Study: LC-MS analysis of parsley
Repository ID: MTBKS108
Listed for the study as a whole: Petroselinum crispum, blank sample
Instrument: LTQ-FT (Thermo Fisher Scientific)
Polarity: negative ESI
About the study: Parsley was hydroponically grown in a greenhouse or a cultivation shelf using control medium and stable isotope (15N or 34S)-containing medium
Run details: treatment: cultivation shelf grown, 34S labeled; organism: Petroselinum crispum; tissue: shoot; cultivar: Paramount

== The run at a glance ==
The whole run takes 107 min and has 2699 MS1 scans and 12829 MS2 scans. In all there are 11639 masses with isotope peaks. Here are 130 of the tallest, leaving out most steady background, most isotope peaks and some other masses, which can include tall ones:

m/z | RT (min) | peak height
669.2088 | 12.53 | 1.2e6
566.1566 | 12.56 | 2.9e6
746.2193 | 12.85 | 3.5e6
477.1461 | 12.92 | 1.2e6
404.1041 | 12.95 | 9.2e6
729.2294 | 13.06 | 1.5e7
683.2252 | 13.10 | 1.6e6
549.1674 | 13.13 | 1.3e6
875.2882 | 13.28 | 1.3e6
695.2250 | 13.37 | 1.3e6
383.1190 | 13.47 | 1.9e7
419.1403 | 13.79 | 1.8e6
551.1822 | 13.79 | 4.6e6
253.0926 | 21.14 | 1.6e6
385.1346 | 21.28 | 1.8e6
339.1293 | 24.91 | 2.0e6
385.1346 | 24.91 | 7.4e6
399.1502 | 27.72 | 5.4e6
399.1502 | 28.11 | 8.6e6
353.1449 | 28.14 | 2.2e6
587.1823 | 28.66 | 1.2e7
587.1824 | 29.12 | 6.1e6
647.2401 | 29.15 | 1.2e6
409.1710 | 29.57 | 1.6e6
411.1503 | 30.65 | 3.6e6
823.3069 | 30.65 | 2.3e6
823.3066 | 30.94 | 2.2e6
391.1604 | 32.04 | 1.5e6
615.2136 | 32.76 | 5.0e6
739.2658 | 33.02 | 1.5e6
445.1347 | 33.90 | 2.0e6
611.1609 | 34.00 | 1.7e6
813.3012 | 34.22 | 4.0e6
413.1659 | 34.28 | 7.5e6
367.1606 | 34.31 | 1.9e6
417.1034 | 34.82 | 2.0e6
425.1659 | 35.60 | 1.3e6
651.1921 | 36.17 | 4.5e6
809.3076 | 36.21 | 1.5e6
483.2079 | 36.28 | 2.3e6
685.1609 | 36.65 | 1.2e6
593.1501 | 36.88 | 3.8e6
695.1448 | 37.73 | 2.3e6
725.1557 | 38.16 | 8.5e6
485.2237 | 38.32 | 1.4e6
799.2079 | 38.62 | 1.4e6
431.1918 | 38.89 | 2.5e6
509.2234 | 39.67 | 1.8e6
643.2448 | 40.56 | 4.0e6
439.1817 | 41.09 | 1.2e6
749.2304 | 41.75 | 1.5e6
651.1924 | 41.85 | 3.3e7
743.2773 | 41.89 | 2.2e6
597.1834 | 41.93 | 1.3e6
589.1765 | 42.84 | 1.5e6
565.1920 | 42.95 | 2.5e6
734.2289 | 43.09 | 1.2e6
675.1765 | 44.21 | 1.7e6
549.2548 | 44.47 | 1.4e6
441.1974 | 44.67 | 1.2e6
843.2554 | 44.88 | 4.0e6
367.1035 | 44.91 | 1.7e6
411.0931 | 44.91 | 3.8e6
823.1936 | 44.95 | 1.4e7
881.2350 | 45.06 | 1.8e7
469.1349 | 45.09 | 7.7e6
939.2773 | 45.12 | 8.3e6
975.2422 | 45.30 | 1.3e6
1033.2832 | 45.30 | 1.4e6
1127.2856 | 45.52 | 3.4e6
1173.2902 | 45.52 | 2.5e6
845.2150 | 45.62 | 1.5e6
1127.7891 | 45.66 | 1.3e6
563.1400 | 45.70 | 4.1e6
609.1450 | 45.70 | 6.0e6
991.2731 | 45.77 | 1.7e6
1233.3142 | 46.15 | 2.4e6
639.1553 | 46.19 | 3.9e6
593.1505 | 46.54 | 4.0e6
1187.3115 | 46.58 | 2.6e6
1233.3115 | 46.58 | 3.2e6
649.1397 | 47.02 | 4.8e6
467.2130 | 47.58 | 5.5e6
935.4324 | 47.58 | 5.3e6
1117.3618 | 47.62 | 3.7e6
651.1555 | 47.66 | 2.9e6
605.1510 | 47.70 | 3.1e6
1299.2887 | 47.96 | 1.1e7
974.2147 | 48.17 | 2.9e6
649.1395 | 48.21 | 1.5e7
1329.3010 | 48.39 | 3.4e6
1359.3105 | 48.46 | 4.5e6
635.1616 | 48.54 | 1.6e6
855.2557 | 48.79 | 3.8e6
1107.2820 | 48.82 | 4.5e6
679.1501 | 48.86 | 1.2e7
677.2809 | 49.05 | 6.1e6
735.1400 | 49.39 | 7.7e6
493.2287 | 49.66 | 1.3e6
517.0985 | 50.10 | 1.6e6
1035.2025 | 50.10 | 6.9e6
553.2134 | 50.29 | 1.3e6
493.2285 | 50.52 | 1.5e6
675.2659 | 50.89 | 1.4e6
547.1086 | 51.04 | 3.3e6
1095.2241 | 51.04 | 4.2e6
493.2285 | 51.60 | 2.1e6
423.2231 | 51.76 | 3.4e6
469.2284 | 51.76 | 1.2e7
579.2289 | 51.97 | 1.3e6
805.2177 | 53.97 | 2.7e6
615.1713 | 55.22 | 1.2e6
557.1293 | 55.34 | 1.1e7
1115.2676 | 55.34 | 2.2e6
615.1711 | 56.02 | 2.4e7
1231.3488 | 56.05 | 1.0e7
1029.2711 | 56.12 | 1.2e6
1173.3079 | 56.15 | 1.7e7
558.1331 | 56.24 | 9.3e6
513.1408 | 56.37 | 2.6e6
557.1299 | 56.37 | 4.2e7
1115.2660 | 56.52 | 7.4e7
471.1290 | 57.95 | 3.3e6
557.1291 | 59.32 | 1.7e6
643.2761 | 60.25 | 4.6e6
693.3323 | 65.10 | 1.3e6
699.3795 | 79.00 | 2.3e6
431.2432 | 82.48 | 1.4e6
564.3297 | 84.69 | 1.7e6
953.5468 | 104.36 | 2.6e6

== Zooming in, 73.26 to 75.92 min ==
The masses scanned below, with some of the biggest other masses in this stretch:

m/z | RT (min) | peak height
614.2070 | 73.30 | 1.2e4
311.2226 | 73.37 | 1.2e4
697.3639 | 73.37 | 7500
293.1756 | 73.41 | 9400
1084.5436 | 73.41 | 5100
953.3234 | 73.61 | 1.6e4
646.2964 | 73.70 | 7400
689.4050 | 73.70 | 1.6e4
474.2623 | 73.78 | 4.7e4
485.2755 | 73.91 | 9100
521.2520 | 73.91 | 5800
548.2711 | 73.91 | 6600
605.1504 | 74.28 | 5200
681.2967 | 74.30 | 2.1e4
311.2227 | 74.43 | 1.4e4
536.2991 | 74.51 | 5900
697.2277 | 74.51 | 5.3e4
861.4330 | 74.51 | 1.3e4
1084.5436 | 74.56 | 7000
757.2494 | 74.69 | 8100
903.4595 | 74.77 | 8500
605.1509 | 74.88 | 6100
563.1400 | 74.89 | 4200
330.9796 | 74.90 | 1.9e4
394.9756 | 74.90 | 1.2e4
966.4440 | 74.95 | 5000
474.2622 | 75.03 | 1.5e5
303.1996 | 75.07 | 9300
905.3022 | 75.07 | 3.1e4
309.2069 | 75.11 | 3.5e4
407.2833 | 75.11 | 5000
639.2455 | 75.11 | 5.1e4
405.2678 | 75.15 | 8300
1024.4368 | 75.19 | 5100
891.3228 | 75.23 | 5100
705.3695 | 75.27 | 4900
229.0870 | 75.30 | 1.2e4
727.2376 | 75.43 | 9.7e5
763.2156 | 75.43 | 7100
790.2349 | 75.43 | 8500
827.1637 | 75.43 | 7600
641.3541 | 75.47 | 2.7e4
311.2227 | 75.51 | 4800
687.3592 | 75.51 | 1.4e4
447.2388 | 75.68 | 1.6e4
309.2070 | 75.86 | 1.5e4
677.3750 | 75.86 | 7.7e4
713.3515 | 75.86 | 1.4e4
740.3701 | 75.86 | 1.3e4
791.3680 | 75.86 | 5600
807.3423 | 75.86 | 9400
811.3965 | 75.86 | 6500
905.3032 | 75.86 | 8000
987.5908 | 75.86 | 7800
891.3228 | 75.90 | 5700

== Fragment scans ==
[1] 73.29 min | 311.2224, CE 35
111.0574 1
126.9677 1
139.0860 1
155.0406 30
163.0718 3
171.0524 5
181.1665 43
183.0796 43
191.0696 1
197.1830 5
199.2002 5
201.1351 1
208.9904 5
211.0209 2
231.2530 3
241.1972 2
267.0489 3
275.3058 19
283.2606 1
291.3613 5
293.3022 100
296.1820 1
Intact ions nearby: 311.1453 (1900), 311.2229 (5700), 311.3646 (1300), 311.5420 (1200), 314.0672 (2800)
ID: Best ion formula, uncertain: C18H31O4-. Some main peaks are unassigned, so the spectrum may be mixed.

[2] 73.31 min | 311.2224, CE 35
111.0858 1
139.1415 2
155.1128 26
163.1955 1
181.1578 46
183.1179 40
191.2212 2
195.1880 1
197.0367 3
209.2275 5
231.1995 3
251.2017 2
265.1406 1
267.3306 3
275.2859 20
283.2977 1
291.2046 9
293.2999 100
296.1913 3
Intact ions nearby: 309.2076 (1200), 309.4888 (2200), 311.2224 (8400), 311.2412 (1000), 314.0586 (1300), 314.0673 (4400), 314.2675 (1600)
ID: Best ion formula, uncertain: C18H31O4-. Some main peaks are unassigned, so the spectrum may be mixed.

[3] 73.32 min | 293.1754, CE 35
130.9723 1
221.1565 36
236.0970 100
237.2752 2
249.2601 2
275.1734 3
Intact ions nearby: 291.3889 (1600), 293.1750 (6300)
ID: Best ion formula, uncertain: C17H25O4-. Some main peaks are unassigned, so the spectrum may be mixed.

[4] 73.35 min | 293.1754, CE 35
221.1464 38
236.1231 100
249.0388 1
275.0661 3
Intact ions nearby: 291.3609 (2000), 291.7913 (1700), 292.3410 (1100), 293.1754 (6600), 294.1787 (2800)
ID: Best ion formula, uncertain: C17H25O4-. Some main peaks are unassigned, so the spectrum may be mixed.

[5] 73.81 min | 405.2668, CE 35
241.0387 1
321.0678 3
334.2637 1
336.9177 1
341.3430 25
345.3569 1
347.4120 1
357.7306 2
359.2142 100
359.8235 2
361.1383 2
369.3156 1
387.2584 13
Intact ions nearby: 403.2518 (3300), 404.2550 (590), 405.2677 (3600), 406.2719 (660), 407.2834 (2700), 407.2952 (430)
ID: Formula candidates: C24H38ClN2O- 0.25; C25H33N4O- 0.10. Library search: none.

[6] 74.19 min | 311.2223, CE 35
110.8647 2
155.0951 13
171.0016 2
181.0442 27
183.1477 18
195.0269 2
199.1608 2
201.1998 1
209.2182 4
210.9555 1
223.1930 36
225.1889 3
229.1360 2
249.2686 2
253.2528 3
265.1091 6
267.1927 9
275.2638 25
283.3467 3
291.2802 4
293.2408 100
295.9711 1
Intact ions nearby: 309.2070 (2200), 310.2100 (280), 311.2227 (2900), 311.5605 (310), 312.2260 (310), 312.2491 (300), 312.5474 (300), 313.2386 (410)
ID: Best ion formula, uncertain: C18H31O4-. Some main peaks are unassigned, so the spectrum may be mixed.

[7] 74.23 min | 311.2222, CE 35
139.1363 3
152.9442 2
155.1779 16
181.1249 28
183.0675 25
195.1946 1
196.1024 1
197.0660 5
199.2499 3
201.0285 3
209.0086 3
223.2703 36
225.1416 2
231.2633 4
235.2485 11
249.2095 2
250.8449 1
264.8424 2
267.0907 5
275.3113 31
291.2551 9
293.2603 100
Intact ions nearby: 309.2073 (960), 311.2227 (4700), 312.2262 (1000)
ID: Best ion formula, uncertain: C18H31O4-. Some main peaks are unassigned, so the spectrum may be mixed.

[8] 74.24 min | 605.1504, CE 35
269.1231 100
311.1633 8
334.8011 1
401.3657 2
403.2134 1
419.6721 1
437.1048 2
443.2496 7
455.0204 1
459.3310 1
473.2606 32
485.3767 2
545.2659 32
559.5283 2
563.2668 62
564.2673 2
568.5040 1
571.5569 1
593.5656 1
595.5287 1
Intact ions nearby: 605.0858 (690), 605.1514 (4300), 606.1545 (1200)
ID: Ion formula C28H29O15-; adduct and structure open. This scan alone may not settle the call. Some main peaks are unassigned, so the spectrum may be mixed.

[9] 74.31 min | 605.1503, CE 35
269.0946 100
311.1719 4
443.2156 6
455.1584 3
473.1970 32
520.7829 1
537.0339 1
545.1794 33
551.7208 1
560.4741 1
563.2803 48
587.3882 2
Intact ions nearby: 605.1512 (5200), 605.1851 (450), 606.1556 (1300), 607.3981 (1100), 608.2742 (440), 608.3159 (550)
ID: Ion formula C28H29O15-; adduct and structure open. This scan alone may not settle the call. Some main peaks are unassigned, so the spectrum may be mixed.

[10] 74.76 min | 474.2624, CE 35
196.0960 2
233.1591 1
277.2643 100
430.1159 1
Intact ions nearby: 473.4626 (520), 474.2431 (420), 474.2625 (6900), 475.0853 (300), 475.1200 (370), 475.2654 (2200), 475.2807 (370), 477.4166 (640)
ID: Best ion formula, uncertain: C23H41NO7P-. This scan alone may not settle the call.

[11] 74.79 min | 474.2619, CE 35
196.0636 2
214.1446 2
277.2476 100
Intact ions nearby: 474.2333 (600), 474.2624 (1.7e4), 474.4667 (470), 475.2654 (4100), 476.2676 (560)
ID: Best ion formula, uncertain: C23H41NO7P-. This scan alone may not settle the call.

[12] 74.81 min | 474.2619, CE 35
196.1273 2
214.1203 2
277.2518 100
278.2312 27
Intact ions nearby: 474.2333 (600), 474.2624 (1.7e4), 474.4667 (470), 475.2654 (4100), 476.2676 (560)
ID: Best ion formula, uncertain: C23H41NO7P-. This scan alone may not settle the call.

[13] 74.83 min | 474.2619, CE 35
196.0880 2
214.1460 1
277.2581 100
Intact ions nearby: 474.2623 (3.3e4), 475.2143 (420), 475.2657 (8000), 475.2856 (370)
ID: Best ion formula, uncertain: C23H41NO7P-. This scan alone may not settle the call.

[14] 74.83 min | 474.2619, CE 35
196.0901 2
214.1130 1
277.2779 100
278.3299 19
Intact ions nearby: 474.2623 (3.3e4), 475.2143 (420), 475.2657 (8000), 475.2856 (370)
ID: A weak lead: LPE 18:3, C23H42NO7P, [M-H]-. This scan alone may not settle the call. Confidence 0.66.

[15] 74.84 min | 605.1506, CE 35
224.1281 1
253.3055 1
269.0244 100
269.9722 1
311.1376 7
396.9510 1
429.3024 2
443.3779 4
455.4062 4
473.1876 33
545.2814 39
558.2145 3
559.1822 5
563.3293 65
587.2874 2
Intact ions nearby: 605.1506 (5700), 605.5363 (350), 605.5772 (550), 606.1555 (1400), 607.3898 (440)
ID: Best ion formula, uncertain: C28H29O15-. This scan alone may not settle the call. Some main peaks are unassigned, so the spectrum may be mixed.

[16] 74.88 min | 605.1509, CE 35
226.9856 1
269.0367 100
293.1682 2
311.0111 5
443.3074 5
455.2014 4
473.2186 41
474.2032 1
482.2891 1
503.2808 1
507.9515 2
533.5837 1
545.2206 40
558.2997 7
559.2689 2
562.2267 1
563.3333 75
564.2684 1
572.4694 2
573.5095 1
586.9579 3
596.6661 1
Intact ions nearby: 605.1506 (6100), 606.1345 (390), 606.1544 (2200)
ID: Ion formula C28H29O15-; adduct and structure open. This scan alone may not settle the call. Some main peaks are unassigned, so the spectrum may be mixed.

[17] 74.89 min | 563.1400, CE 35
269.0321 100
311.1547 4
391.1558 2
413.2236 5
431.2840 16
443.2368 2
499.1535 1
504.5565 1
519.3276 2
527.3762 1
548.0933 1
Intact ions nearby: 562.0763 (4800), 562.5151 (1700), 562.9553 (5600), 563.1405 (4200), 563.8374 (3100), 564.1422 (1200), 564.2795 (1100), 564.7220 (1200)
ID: Best ion formula, uncertain: C26H27O14-. The spectrum may be mixed.

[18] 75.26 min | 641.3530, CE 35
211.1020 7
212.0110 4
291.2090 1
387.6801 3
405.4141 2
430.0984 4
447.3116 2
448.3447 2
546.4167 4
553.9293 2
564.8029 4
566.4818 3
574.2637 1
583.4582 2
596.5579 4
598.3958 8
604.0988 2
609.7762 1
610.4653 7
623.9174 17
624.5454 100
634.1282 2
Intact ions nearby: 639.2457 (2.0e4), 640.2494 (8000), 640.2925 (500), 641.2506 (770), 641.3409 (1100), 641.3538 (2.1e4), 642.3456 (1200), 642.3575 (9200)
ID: Best ion formula, uncertain: C33H53O12-. This scan alone may not settle the call. Some main peaks are unassigned, so the spectrum may be mixed.

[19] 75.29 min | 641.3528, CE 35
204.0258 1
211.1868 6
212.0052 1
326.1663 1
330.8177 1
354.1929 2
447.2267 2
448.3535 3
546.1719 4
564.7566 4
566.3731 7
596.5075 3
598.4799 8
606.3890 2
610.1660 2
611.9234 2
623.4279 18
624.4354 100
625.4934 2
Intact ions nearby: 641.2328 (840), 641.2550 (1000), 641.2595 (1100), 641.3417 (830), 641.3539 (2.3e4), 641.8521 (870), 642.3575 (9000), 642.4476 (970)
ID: Best ion formula, uncertain: C33H53O12-. This scan alone may not settle the call. Some main peaks are unassigned, so the spectrum may be mixed.

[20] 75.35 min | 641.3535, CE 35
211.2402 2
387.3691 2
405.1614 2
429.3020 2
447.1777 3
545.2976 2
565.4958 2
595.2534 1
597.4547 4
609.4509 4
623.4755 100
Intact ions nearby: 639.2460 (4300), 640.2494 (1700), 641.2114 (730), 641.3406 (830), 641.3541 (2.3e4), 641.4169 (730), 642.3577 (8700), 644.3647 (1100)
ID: Best ion formula, uncertain: C33H53O12-. This scan alone may not settle the call. Some main peaks are unassigned, so the spectrum may be mixed.

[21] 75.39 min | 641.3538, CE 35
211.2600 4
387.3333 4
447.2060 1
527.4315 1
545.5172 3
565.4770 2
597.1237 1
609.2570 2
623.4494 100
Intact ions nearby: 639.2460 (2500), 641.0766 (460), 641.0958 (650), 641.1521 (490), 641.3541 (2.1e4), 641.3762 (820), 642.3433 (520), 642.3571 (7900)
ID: Best ion formula, uncertain: C33H53O12-. This scan alone may not settle the call. Some main peaks are unassigned, so the spectrum may be mixed.

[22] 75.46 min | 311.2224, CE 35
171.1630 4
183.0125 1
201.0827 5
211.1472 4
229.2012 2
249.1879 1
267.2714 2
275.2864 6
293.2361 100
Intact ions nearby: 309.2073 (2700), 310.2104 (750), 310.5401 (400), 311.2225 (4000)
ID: Best ion formula, uncertain: C18H31O4-. This scan alone may not settle the call. Some main peaks are unassigned, so the spectrum may be mixed.

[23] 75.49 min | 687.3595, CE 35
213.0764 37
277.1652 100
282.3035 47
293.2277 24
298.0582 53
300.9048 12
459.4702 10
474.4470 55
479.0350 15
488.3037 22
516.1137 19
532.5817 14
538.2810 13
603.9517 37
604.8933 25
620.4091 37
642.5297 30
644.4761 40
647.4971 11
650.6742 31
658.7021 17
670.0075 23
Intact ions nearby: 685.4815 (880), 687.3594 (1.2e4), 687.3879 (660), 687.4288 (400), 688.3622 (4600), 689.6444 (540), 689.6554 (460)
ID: Best ion formula, uncertain: C34H55O14-. Another ion of the same compound would help confirm this. Some main peaks are unassigned, so the spectrum may be mixed.

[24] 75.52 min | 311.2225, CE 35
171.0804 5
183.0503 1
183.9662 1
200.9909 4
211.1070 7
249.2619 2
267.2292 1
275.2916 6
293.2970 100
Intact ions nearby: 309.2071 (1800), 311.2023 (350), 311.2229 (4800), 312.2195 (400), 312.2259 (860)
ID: Best ion formula, uncertain: C18H31O4-. Some main peaks are unassigned, so the spectrum may be mixed.

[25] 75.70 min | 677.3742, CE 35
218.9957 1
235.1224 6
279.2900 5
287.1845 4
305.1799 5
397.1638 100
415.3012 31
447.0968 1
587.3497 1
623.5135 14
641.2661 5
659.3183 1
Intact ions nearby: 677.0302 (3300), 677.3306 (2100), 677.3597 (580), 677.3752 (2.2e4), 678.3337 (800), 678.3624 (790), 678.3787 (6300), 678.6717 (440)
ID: Formula candidates: C27H58N4O13P- 0.55. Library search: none.

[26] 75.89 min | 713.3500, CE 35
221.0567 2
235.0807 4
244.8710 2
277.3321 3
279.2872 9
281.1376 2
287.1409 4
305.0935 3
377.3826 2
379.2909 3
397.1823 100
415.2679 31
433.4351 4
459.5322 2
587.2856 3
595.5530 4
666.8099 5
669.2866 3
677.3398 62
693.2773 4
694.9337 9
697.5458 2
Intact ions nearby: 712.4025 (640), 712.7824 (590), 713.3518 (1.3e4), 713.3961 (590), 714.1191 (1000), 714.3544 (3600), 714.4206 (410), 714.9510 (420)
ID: Formula candidates: C26H59N4O14P2- 0.31. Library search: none.

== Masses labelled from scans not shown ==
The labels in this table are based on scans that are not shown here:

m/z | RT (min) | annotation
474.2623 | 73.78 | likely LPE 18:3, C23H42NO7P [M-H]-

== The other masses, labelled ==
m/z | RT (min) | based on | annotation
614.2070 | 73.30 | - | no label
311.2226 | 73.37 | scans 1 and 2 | tentatively C18H31O4- (the spectrum may be mixed)
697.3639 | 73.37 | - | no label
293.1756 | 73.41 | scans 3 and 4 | tentatively C17H25O4- (the spectrum may be mixed)
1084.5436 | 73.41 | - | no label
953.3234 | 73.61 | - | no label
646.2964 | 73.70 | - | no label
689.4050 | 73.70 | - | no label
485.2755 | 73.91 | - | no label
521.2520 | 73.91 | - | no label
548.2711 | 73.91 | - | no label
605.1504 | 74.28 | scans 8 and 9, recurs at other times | probably C28H29O15- (the spectrum may be mixed) (perhaps background, or a peak's tail)
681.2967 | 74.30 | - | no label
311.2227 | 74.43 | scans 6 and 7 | tentatively C18H31O4- (the spectrum may be mixed)
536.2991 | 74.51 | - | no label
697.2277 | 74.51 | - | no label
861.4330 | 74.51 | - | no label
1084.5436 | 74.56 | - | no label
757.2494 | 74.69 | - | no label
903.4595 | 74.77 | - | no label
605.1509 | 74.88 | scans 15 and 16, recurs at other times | tentatively C28H29O15- (the spectrum may be mixed) (perhaps background, or a peak's tail)
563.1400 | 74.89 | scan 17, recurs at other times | tentatively C26H27O14- (the spectrum may be mixed) (perhaps background, or a peak's tail)
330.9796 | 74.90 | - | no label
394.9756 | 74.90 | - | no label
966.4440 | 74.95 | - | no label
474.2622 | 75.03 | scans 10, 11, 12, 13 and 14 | tentatively LPE 18:3, C23H42NO7P [M-H]-
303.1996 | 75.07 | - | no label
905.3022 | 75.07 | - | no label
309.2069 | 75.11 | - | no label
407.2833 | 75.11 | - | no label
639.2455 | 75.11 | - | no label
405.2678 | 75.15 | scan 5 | no label
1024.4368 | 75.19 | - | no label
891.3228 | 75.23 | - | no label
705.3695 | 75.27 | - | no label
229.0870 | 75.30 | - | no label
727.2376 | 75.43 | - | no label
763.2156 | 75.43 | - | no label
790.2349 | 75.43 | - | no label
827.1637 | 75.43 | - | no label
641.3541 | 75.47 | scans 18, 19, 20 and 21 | tentatively C33H53O12- (the spectrum may be mixed)
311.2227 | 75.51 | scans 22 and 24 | tentatively C18H31O4- (the spectrum may be mixed)
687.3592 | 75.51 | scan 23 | tentatively C34H55O14- (the spectrum may be mixed)
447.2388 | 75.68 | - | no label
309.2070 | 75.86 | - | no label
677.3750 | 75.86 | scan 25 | no label
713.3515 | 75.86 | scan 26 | no label
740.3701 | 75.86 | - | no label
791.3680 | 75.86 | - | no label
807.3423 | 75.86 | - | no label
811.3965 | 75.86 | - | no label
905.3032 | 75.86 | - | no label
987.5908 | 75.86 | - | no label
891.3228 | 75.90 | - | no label